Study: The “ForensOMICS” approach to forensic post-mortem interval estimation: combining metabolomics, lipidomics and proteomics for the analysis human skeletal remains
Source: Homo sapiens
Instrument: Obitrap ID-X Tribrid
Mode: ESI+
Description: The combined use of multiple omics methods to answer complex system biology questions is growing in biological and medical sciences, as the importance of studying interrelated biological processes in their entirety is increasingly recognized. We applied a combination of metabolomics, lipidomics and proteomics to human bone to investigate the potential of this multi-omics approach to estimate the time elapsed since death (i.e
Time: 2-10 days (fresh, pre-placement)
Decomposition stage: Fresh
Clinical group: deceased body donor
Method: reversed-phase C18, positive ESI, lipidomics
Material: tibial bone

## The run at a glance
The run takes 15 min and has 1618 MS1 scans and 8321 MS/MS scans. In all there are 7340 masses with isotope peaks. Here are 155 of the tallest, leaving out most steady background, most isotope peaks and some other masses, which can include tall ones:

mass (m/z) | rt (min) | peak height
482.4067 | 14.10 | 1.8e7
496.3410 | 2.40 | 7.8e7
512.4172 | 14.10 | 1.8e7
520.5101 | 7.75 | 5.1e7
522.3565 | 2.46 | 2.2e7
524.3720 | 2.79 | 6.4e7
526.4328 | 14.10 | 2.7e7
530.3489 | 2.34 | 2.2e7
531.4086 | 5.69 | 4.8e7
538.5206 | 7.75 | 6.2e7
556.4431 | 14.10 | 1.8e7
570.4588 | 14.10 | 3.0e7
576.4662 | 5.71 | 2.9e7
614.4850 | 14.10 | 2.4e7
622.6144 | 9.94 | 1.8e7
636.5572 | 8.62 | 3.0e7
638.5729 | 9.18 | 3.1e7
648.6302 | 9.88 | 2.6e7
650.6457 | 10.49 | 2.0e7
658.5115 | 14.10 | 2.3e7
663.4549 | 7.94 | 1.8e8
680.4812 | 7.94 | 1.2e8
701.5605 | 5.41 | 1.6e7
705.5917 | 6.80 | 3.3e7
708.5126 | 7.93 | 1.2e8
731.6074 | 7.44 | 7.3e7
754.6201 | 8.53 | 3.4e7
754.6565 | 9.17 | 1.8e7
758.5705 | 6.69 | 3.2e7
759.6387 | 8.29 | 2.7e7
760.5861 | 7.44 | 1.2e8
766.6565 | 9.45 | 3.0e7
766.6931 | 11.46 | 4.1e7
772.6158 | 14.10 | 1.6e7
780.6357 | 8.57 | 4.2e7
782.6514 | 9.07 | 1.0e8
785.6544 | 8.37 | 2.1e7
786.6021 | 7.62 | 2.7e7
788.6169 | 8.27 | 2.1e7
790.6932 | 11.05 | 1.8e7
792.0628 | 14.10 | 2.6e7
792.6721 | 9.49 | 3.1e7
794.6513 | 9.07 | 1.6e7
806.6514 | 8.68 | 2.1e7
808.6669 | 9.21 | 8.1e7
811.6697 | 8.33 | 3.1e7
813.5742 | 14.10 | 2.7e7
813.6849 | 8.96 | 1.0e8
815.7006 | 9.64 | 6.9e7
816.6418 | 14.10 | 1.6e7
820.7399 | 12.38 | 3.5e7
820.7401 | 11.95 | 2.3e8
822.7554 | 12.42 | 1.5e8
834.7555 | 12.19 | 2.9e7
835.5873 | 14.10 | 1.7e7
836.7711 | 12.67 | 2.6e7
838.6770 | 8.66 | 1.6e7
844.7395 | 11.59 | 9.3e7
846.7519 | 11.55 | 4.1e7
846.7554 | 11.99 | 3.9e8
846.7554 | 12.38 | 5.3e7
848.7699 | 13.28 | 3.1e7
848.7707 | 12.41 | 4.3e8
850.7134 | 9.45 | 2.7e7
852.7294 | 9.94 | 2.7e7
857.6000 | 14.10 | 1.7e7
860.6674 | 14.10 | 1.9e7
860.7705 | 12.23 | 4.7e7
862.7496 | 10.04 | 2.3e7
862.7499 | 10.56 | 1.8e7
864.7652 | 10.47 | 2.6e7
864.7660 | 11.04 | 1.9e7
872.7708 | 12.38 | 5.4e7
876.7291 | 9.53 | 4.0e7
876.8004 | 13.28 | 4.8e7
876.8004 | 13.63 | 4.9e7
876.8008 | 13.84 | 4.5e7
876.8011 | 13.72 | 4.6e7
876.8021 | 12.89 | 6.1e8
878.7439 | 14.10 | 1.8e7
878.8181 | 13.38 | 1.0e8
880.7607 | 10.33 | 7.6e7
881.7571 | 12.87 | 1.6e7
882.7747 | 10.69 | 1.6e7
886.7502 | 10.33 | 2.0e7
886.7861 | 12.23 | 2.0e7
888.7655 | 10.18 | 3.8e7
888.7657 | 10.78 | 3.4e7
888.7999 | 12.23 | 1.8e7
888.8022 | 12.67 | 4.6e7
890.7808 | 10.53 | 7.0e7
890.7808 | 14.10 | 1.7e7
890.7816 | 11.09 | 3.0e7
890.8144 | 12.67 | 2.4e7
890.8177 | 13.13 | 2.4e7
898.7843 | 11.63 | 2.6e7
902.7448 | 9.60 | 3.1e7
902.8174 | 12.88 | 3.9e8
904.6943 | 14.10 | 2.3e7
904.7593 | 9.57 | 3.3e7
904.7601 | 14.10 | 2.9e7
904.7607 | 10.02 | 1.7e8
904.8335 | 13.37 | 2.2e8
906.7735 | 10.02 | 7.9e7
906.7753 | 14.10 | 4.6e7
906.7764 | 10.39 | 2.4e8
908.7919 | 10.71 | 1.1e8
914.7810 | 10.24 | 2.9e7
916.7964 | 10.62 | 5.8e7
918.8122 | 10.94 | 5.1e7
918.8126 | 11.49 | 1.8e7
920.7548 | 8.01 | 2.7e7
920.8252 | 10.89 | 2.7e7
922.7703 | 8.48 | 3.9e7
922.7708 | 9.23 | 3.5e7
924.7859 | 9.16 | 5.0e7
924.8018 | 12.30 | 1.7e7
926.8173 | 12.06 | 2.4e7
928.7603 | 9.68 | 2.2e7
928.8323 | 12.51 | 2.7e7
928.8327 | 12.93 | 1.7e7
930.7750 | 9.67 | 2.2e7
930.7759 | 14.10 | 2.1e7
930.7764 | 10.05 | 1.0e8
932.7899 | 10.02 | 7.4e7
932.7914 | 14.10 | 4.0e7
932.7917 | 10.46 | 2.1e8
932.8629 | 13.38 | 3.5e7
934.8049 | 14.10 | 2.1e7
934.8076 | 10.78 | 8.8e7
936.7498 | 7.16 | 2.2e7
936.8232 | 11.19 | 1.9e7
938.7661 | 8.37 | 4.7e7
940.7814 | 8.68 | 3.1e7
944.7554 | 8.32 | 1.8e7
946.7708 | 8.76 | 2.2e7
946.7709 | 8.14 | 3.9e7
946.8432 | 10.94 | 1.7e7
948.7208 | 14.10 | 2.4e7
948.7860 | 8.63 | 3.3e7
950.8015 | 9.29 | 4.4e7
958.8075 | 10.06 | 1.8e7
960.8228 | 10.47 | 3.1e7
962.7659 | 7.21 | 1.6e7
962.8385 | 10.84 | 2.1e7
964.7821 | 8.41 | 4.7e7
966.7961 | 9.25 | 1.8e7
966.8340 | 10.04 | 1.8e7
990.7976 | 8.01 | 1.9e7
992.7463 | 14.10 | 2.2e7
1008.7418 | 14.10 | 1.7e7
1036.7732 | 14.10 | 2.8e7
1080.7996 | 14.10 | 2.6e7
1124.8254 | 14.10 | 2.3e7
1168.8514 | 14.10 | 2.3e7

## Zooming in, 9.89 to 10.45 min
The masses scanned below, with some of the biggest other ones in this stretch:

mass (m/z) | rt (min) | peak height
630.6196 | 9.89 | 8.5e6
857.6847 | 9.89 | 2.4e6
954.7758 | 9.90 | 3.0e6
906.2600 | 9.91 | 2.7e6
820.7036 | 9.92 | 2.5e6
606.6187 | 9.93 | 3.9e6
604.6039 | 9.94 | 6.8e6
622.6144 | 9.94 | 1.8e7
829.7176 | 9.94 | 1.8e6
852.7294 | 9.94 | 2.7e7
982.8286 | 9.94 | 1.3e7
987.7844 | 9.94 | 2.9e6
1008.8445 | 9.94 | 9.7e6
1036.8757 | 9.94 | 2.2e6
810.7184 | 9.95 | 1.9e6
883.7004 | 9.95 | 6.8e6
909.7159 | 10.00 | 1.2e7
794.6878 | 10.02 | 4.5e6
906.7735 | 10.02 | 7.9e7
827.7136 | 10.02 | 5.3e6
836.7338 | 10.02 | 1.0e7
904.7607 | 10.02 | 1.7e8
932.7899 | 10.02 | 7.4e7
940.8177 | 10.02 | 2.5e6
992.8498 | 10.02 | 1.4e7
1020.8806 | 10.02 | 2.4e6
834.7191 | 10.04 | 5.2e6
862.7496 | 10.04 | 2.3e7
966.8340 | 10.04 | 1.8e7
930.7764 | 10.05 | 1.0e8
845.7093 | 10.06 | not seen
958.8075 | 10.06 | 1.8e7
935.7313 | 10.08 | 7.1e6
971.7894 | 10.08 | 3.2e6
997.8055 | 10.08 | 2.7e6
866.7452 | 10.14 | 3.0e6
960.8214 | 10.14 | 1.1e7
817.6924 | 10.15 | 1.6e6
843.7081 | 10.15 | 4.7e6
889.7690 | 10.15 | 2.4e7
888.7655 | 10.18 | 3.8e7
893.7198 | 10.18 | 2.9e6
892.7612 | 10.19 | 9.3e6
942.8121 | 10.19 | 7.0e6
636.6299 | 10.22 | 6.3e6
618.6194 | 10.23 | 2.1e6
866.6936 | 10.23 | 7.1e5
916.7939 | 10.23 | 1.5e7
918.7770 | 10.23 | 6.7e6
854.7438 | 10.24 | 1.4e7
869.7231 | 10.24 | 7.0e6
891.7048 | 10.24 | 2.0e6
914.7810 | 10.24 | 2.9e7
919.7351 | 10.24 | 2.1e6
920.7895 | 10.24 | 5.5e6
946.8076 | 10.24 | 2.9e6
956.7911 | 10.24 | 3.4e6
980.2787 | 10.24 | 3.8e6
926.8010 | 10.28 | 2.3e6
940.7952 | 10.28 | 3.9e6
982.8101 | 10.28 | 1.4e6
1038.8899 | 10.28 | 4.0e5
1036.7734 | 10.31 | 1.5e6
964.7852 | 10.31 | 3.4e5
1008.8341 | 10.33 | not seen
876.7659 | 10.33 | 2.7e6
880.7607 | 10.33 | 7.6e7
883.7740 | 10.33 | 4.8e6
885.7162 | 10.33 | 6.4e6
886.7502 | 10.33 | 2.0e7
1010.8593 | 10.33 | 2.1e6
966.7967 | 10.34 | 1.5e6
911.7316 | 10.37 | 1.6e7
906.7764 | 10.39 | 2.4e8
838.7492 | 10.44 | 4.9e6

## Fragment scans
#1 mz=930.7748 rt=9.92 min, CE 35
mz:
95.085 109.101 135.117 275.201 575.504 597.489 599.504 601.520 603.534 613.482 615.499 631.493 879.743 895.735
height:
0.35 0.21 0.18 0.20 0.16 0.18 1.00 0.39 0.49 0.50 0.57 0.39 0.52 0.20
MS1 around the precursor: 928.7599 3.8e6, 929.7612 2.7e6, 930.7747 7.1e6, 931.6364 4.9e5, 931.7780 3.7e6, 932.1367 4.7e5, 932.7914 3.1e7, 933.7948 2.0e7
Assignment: Tentative composition C57H104NO8+.
Peak assignments: 895.735 C57H99O7+ (loss of H2O + NH3); 631.493 C39H67O6+; 615.499 C39H67O5+; 613.482 C39H65O5+; 603.534 C39H71O4+; 601.520 C39H69O4+; 599.504 C39H67O4+; 597.489 C39H65O4+; 575.504 C37H67O4+; 275.201 C18H27O2+; 109.101 C8H13+; 95.085 C7H11+

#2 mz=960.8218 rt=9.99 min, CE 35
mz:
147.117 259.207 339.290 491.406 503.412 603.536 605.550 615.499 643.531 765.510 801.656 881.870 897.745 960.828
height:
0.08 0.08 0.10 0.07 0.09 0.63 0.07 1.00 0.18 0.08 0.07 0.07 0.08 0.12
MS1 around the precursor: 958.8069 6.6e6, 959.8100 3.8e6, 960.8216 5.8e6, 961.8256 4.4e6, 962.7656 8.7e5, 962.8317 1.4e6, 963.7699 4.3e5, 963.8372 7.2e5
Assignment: Tentative composition C59H110NO8+.
Peak assignments: 960.828 C59H110NO8+ (precursor); 643.531 C41H71O5+; 615.499 C39H67O5+; 605.550 C39H73O4+; 603.536 C39H71O4+; 339.290 C21H39O3+; 147.117 C11H15+

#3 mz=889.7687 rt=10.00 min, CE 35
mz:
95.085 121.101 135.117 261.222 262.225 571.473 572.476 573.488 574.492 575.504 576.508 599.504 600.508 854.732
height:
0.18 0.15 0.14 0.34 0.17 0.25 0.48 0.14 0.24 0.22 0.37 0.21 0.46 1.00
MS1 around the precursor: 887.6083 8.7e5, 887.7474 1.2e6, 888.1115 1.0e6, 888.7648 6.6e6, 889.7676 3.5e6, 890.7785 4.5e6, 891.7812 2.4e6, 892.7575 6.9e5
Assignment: Tentative composition C55H102NO7+.

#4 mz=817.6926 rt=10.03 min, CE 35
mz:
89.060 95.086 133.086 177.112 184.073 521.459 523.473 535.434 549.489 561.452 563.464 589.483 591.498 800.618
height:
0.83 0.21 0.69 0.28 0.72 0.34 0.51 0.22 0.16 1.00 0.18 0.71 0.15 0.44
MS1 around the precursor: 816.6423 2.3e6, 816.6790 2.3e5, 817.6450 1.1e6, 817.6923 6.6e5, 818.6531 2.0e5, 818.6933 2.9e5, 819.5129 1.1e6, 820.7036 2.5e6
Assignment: Small ions: 95.086 C7H11+, 89.060 C4H9O2+. The spectrum may be mixed.

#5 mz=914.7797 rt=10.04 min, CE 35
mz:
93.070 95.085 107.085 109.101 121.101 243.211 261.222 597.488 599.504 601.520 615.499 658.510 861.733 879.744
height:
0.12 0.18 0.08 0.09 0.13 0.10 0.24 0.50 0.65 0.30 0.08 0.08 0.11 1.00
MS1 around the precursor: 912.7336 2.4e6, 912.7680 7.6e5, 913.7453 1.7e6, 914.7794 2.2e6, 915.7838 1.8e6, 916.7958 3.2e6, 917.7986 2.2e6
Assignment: Likely formula C57H100O7 ([M+NH4]+, ion C57H104NO7+).
Peak assignments: 879.744 C57H99O6+ (loss of H2O + NH3); 861.733 C57H97O5+ (loss of 2 H2O + NH3); 615.499 C39H67O5+; 601.520 C39H69O4+; 599.504 C39H67O4+; 597.488 C39H65O4+; 261.222 C18H29O+; 243.211 C18H27+; 109.101 C8H13+; 107.085 C8H11+; 95.085 C7H11+; 93.070 C7H9+

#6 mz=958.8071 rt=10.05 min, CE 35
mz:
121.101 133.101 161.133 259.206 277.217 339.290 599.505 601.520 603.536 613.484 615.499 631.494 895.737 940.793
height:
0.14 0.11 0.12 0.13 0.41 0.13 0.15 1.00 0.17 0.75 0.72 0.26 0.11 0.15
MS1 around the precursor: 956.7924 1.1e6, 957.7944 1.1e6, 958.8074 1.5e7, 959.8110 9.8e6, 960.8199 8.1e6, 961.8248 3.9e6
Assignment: Likely formula C59H104O8 ([M+NH4]+, ion C59H108NO8+).
Peak assignments: 940.793 C59H106NO7+ (loss of H2O); 895.737 C57H99O7+; 631.494 C39H67O6+; 615.499 C39H67O5+; 613.484 C39H65O5+; 603.536 C39H71O4+; 601.520 C39H69O4+; 599.505 C39H67O4+; 339.290 C21H39O3+; 277.217 C18H29O2+; 259.206 C18H27O+; 161.133 C12H17+

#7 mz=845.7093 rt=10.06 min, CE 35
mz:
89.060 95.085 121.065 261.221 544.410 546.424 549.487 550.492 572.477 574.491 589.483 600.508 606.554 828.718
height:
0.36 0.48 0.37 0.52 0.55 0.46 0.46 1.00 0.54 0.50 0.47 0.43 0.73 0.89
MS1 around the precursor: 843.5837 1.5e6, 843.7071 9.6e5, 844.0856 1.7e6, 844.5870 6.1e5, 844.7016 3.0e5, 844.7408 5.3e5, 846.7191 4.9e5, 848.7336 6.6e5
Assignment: Small ions: 121.065 C8H9O+, 95.085 C7H11+, 89.060 C4H9O2+.

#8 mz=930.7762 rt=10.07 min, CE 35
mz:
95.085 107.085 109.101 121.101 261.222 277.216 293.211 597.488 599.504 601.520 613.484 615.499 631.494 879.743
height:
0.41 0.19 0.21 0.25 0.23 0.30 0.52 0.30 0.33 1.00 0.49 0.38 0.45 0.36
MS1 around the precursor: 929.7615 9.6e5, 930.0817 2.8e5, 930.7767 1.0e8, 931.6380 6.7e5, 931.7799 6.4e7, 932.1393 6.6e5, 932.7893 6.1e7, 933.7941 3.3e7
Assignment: Tentative composition C57H104NO8+.
Peak assignments: 631.494 C39H67O6+; 615.499 C39H67O5+; 613.484 C39H65O5+; 601.520 C39H69O4+; 599.504 C39H67O4+; 597.488 C39H65O4+; 293.211 C18H29O3+; 277.216 C18H29O2+; 261.222 C18H29O+; 109.101 C8H13+; 107.085 C8H11+; 95.085 C7H11+

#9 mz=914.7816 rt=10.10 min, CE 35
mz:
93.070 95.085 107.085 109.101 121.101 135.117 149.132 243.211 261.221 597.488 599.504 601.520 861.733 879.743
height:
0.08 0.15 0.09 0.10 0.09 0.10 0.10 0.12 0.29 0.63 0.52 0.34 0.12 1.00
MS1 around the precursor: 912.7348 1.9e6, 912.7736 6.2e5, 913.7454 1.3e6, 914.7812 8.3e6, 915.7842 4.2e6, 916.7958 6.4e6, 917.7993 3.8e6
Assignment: Likely formula C57H100O7 ([M+NH4]+, ion C57H104NO7+).
Peak assignments: 879.743 C57H99O6+ (loss of H2O + NH3); 861.733 C57H97O5+ (loss of 2 H2O + NH3); 601.520 C39H69O4+; 599.504 C39H67O4+; 597.488 C39H65O4+; 261.221 C18H29O+; 243.211 C18H27+; 149.132 C11H17+; 109.101 C8H13+; 107.085 C8H11+; 95.085 C7H11+; 93.070 C7H9+

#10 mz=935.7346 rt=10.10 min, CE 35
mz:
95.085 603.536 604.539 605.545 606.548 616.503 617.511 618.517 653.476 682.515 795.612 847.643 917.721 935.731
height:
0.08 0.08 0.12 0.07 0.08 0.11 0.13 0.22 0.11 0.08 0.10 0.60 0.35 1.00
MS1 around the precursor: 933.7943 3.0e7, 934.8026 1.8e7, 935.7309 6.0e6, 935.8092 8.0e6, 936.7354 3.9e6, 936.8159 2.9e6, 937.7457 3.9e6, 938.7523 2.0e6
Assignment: Tentative composition C57H100NaO8+. The spectrum may be mixed.
Peak assignments: 935.731 C57H100NaO8+ (precursor); 917.721 C57H98NaO7+ (loss of H2O); 847.643 C52H88NaO7+ (loss of C5H12O); 605.545 C37H74NaO4+; 603.536 C39H71O4+; 95.085 C7H11+

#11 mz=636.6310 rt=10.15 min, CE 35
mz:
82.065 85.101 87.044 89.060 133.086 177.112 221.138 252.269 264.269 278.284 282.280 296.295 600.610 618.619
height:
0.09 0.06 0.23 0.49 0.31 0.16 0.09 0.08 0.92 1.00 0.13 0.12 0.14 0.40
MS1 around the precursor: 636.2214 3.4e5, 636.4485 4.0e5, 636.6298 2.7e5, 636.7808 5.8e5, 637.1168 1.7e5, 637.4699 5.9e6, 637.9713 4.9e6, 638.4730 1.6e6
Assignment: Likely formula C41H81NO3 ([M+H]+, ion C41H82NO3+).
Peak assignments: 618.619 C41H80NO2+ (loss of H2O); 600.610 C41H78NO+ (loss of 2 H2O); 296.295 C19H38NO+; 282.280 C18H36NO+; 278.284 C19H36N+; 264.269 C18H34N+; 252.269 C17H34N+; 87.044 C4H7O2+; 85.101 C6H13+; 82.065 C5H8N+

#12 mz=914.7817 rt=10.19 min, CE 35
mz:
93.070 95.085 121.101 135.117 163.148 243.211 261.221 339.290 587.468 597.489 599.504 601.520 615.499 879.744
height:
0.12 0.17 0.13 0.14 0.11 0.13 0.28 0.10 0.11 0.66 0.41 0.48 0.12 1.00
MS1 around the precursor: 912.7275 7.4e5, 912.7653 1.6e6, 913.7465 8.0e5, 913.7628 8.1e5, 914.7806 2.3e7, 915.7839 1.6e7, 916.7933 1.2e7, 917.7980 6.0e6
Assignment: Likely formula C57H100O7 ([M+NH4]+, ion C57H104NO7+).
Peak assignments: 879.744 C57H99O6+ (loss of H2O + NH3); 615.499 C39H67O5+; 601.520 C39H69O4+; 599.504 C39H67O4+; 597.489 C39H65O4+; 587.468 C37H63O5+; 339.290 C21H39O3+; 261.221 C18H29O+; 243.211 C18H27+; 163.148 C12H19+; 95.085 C7H11+; 93.070 C7H9+

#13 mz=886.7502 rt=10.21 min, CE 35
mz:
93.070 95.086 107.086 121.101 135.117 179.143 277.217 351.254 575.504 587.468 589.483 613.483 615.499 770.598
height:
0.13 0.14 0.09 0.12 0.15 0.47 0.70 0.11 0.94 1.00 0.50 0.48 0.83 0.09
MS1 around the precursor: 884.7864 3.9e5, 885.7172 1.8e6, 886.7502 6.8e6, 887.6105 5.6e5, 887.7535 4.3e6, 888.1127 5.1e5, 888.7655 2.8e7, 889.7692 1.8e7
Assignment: Tentative composition C55H100NO7+.
Peak assignments: 615.499 C39H67O5+; 613.483 C39H65O5+; 589.483 C37H65O5+; 587.468 C37H63O5+; 575.504 C37H67O4+; 351.254 C21H35O4+; 277.217 C18H29O2+; 179.143 C12H19O+; 107.086 C8H11+; 95.086 C7H11+; 93.070 C7H9+

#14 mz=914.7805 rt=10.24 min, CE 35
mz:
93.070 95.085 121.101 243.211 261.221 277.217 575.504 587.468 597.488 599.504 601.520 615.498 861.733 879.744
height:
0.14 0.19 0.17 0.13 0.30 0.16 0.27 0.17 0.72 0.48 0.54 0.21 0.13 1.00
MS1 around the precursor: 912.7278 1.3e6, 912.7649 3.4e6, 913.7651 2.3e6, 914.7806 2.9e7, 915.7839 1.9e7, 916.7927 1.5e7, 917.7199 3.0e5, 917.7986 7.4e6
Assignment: Likely formula C57H100O7 ([M+NH4]+, ion C57H104NO7+). Class: Glycerolipids.
Peak assignments: 879.744 C57H99O6+ (loss of H2O + NH3); 861.733 C57H97O5+ (loss of 2 H2O + NH3); 615.498 C39H67O5+; 601.520 C39H69O4+; 599.504 C39H67O4+; 597.488 C39H65O4+; 587.468 C37H63O5+; 575.504 C37H67O4+; 277.217 C18H29O2+; 261.221 C18H29O+; 243.211 C18H27+; 95.085 C7H11+; 93.070 C7H9+

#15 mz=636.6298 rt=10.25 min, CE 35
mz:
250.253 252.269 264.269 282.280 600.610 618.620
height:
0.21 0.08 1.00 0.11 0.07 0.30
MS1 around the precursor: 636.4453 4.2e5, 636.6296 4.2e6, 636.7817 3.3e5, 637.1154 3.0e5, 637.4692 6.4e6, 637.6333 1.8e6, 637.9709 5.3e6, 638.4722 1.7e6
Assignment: [M+H]+ of Cer 18:1;O2/23:0, C41H81NO3 (rule-based lipid annotation).
Peak assignments: 618.620 C41H80NO2+ (loss of H2O); 600.610 C41H78NO+ (loss of 2 H2O); 282.280 C18H36NO+; 264.269 C18H34N+; 252.269 C17H34N+; 250.253 C17H32N+

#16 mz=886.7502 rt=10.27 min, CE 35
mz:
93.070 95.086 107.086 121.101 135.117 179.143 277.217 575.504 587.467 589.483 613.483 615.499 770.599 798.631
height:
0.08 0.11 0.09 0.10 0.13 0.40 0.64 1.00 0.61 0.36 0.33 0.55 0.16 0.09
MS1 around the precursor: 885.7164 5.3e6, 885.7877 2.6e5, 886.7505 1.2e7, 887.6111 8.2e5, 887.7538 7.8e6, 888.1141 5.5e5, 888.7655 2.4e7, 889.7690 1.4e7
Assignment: Tentative composition C55H100NO7+.
Peak assignments: 615.499 C39H67O5+; 613.483 C39H65O5+; 589.483 C37H65O5+; 587.467 C37H63O5+; 575.504 C37H67O4+; 277.217 C18H29O2+; 179.143 C12H19O+; 107.086 C8H11+; 95.086 C7H11+; 93.070 C7H9+

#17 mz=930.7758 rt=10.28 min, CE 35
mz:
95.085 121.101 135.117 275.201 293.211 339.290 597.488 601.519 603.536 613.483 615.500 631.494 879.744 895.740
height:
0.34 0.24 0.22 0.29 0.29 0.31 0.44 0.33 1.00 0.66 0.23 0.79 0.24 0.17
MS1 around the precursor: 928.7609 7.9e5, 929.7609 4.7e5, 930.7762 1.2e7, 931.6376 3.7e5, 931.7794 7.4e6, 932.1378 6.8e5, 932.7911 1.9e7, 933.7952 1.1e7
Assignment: Tentative composition C57H104NO8+.
Peak assignments: 895.740 C57H99O7+ (loss of H2O + NH3); 631.494 C39H67O6+; 615.500 C39H67O5+; 613.483 C39H65O5+; 603.536 C39H71O4+; 601.519 C39H69O4+; 597.488 C39H65O4+; 339.290 C21H39O3+; 293.211 C18H29O3+; 275.201 C18H27O2+; 95.085 C7H11+

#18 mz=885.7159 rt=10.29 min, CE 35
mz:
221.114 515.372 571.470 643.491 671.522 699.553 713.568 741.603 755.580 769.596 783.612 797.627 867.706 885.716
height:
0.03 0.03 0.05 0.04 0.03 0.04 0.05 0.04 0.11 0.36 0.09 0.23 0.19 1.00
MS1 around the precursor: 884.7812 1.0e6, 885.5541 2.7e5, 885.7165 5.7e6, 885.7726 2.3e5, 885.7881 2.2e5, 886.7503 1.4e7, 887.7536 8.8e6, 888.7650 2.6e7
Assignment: Tentative composition C53H98NaO8+.
Peak assignments: 885.716 C53H98NaO8+ (precursor); 867.706 C53H96NaO7+ (loss of H2O); 797.627 C48H86NaO7+ (loss of C5H12O); 783.612 C47H84NaO7+; 769.596 C46H82NaO7+; 755.580 C45H80NaO7+; 741.603 C45H82NaO6+; 713.568 C43H78NaO6+; 699.553 C42H76NaO6+; 671.522 C40H72NaO6+; 643.491 C38H68NaO6+; 515.372 C30H52NaO5+; 221.114 C11H18NaO3+

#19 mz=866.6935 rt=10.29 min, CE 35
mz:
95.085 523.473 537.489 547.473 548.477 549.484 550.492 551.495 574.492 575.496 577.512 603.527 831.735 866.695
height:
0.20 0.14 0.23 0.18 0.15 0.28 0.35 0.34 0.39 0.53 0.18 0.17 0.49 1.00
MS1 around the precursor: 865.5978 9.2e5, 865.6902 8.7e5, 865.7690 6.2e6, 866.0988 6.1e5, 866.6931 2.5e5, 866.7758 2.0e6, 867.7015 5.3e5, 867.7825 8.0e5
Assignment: Small ions: 95.085 C7H11+. The spectrum may be mixed.

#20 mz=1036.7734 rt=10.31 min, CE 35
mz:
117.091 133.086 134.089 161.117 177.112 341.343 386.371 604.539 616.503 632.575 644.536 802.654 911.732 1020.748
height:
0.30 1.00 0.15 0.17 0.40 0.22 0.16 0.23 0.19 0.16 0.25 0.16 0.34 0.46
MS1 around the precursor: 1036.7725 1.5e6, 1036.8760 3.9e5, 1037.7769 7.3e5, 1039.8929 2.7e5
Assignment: Tentative composition C52H110NO18+. This scan alone may not settle the call.

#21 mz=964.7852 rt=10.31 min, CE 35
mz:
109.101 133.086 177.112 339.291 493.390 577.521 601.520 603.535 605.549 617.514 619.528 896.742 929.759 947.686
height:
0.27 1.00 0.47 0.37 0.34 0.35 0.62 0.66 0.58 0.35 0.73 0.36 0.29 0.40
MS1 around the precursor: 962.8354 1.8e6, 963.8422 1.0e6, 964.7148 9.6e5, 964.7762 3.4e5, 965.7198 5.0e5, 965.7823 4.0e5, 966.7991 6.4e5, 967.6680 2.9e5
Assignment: Small ions: 109.101 C8H13+. The spectrum may be mixed.

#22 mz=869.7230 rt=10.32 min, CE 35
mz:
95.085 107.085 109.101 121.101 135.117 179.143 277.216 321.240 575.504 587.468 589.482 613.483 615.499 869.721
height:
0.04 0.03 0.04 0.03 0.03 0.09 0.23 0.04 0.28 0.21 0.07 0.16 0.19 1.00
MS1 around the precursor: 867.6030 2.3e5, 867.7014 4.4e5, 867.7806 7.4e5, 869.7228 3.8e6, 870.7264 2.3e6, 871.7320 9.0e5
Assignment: Tentative composition C53H98NaO7+.
Peak assignments: 869.721 C53H98NaO7+ (precursor); 615.499 C39H67O5+; 587.468 C37H63O5+; 575.504 C37H67O4+; 321.240 C18H34NaO3+; 277.216 C18H29O2+; 179.143 C12H19O+; 109.101 C8H13+; 107.085 C8H11+; 95.085 C7H11+

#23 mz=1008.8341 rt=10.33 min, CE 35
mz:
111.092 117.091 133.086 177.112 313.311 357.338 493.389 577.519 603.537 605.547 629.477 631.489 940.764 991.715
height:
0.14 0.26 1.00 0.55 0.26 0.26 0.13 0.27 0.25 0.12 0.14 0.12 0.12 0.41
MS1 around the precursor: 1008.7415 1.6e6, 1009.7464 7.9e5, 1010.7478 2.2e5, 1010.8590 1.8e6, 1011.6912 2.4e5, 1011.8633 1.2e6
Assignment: Small ions: 117.091 C6H13O2+, 111.092 C6H11N2+.

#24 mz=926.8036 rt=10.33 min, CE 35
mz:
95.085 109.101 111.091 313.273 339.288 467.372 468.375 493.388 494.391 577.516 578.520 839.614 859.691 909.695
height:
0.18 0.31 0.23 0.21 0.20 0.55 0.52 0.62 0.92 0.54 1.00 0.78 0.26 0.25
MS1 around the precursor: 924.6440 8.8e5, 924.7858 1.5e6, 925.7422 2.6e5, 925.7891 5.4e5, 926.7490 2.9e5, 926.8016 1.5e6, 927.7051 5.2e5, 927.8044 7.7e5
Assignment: Small ions: 111.091 C6H11N2+, 109.101 C8H13+, 95.085 C7H11+.

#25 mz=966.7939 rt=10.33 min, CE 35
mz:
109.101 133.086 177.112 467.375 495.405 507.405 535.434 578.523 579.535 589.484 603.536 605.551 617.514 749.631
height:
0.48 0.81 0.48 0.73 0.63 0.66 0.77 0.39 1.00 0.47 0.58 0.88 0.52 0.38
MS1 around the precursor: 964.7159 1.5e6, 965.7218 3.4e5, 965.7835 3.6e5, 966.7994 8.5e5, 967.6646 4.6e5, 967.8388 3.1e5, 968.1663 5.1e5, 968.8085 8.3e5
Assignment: Small ions: 109.101 C8H13+.

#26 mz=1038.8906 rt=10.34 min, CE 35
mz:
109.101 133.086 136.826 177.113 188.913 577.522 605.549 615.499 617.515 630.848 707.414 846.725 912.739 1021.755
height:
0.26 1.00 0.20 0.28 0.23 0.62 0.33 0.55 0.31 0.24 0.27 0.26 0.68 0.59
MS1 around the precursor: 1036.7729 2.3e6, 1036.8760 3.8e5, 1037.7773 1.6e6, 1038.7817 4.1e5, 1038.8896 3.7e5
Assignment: Small ions: 109.101 C8H13+. The spectrum may be mixed.

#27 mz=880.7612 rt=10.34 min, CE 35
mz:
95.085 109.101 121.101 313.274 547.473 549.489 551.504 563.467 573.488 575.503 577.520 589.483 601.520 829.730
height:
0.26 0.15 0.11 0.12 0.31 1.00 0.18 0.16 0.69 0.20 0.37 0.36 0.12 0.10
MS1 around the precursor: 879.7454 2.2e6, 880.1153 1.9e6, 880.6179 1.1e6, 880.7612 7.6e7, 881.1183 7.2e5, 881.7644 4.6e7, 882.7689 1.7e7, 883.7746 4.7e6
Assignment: Likely formula C53H98O8 ([M+NH4]+, ion C53H102NO8+).
Peak assignments: 577.520 C37H69O4+; 575.503 C37H67O4+; 563.467 C35H63O5+; 551.504 C35H67O4+; 549.489 C35H65O4+; 547.473 C35H63O4+; 313.274 C19H37O3+; 109.101 C8H13+; 95.085 C7H11+

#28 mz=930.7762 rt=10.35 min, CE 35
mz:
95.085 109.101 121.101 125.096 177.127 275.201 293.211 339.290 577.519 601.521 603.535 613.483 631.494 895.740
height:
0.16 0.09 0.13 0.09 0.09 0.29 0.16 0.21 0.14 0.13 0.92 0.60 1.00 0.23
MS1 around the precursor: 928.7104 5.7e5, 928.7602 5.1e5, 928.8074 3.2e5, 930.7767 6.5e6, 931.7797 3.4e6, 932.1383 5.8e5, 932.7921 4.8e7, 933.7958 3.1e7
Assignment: Tentative composition C57H104NO8+.
Peak assignments: 895.740 C57H99O7+ (loss of H2O + NH3); 631.494 C39H67O6+; 613.483 C39H65O5+; 603.535 C39H71O4+; 601.521 C39H69O4+; 577.519 C37H69O4+; 339.290 C21H39O3+; 293.211 C18H29O3+; 275.201 C18H27O2+; 177.127 C12H17O+; 125.096 C8H13O+; 109.101 C8H13+; 95.085 C7H11+

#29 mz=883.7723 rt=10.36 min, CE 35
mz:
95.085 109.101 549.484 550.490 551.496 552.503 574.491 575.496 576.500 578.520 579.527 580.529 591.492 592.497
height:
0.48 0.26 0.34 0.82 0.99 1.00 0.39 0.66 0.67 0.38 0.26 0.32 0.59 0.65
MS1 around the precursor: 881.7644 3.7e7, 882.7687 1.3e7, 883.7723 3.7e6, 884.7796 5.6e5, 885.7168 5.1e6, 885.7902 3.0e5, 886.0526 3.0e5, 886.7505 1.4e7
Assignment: Tentative composition C52H103N2O8+. Another ion of the same compound would help confirm this.

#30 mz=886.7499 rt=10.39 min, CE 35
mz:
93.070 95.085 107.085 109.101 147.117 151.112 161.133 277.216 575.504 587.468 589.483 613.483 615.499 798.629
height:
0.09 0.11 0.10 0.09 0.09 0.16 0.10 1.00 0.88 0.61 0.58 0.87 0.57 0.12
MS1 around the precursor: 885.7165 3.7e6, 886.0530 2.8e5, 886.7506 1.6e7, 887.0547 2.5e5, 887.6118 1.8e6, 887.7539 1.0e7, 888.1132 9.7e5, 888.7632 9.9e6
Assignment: Tentative composition C55H100NO7+.
Peak assignments: 615.499 C39H67O5+; 613.483 C39H65O5+; 589.483 C37H65O5+; 587.468 C37H63O5+; 575.504 C37H67O4+; 277.216 C18H29O2+; 161.133 C12H17+; 151.112 C10H15O+; 147.117 C11H15+; 109.101 C8H13+; 107.085 C8H11+; 95.085 C7H11+; 93.070 C7H9+

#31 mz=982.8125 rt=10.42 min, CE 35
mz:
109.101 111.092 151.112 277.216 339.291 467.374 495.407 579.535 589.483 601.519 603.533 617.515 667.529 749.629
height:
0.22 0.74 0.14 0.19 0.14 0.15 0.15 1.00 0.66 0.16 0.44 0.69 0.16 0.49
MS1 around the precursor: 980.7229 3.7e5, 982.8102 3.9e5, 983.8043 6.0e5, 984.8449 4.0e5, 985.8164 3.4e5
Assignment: Small ions: 151.112 C10H15O+, 111.092 C6H11N2+, 109.101 C8H13+.

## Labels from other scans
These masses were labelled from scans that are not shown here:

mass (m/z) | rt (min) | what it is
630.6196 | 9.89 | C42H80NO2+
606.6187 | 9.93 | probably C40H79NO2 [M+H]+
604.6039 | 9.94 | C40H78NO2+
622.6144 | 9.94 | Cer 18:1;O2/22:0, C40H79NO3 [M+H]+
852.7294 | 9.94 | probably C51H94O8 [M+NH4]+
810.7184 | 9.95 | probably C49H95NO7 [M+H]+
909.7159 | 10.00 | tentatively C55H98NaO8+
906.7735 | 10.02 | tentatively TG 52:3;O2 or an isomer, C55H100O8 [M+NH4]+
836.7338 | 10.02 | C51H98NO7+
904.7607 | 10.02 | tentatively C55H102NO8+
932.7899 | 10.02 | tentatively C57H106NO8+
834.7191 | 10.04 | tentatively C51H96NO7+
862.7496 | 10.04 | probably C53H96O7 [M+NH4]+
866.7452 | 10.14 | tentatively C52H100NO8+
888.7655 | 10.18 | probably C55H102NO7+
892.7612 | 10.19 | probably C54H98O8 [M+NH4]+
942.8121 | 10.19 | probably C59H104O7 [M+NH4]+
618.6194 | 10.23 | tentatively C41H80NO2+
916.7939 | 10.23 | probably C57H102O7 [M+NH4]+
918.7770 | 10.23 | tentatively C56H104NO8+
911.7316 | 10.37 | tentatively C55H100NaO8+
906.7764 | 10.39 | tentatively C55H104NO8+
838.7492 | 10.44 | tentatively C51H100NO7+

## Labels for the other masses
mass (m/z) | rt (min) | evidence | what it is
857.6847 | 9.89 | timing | probably [M+Na]+ of the molecule that gives 852.7294 (C51H94O8)
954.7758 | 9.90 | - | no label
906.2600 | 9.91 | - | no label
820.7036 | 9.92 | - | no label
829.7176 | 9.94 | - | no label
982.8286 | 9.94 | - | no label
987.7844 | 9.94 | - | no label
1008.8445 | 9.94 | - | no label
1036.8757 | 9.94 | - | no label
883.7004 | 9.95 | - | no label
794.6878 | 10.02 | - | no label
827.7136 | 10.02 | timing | probably [M+H-H2O]+ of the molecule that gives 862.7496 (C53H96O7)
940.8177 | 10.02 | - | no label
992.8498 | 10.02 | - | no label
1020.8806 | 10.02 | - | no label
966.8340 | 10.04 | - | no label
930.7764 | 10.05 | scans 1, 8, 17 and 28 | tentatively C57H104NO8+
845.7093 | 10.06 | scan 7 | no label
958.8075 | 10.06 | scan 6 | probably C59H104O8 [M+NH4]+
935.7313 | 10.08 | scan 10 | tentatively C57H100NaO8+ (the spectrum may be mixed)
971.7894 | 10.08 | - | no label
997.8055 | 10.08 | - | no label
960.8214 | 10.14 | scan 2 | tentatively C59H110NO8+
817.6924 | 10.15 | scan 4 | no label
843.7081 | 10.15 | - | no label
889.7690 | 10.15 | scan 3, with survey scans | probably an isotope peak of 888.7655
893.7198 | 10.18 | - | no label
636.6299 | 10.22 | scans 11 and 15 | Cer 18:1;O2/23:0, C41H81NO3 [M+H]+
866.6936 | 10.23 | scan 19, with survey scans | probably an isotope peak of 865.6901
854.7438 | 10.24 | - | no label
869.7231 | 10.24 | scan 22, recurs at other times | tentatively C53H98NaO7+ (perhaps background, or a peak's tail)
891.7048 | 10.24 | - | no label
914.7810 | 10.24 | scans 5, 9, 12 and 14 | probably C57H100O7 [M+NH4]+
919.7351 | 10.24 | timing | probably [M+Na]+ of the molecule that gives 914.7810 (C57H100O7)
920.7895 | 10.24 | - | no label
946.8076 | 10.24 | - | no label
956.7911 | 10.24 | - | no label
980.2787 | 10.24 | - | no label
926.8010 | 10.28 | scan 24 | no label
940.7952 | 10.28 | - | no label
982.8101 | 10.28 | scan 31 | no label
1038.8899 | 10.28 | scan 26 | no label
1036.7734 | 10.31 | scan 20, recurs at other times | tentatively C52H110NO18+ (perhaps background, or a peak's tail)
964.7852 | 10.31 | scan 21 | no label
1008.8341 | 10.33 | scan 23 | no label
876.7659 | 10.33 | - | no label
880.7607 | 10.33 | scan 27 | probably C53H98O8 [M+NH4]+
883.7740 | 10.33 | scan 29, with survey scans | probably an isotope peak of 880.7607, and not the ion that its scan alone suggests
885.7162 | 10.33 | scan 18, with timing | probably [M+Na]+ of the molecule that gives 880.7607 (C53H98O8)
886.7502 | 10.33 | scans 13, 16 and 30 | tentatively C55H100NO7+
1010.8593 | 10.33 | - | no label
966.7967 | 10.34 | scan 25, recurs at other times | no label (perhaps background, or a peak's tail)

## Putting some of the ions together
- At 9.94 min, 2 masses probably come from one molecule, C51H94O8: 852.7294 [M+NH4]+ and 857.6847 [M+Na]+.
- At 10.04 min, 2 masses probably come from one molecule, C53H96O7: 862.7496 [M+NH4]+ and 827.7136 [M+H-H2O]+.
- At 10.24 min, 2 masses probably come from one molecule, C57H100O7: 914.7810 [M+NH4]+ and 919.7351 [M+Na]+.
- At 10.33 min, 2 masses probably come from one molecule, C53H98O8: 880.7607 [M+NH4]+ and 885.7162 [M+Na]+.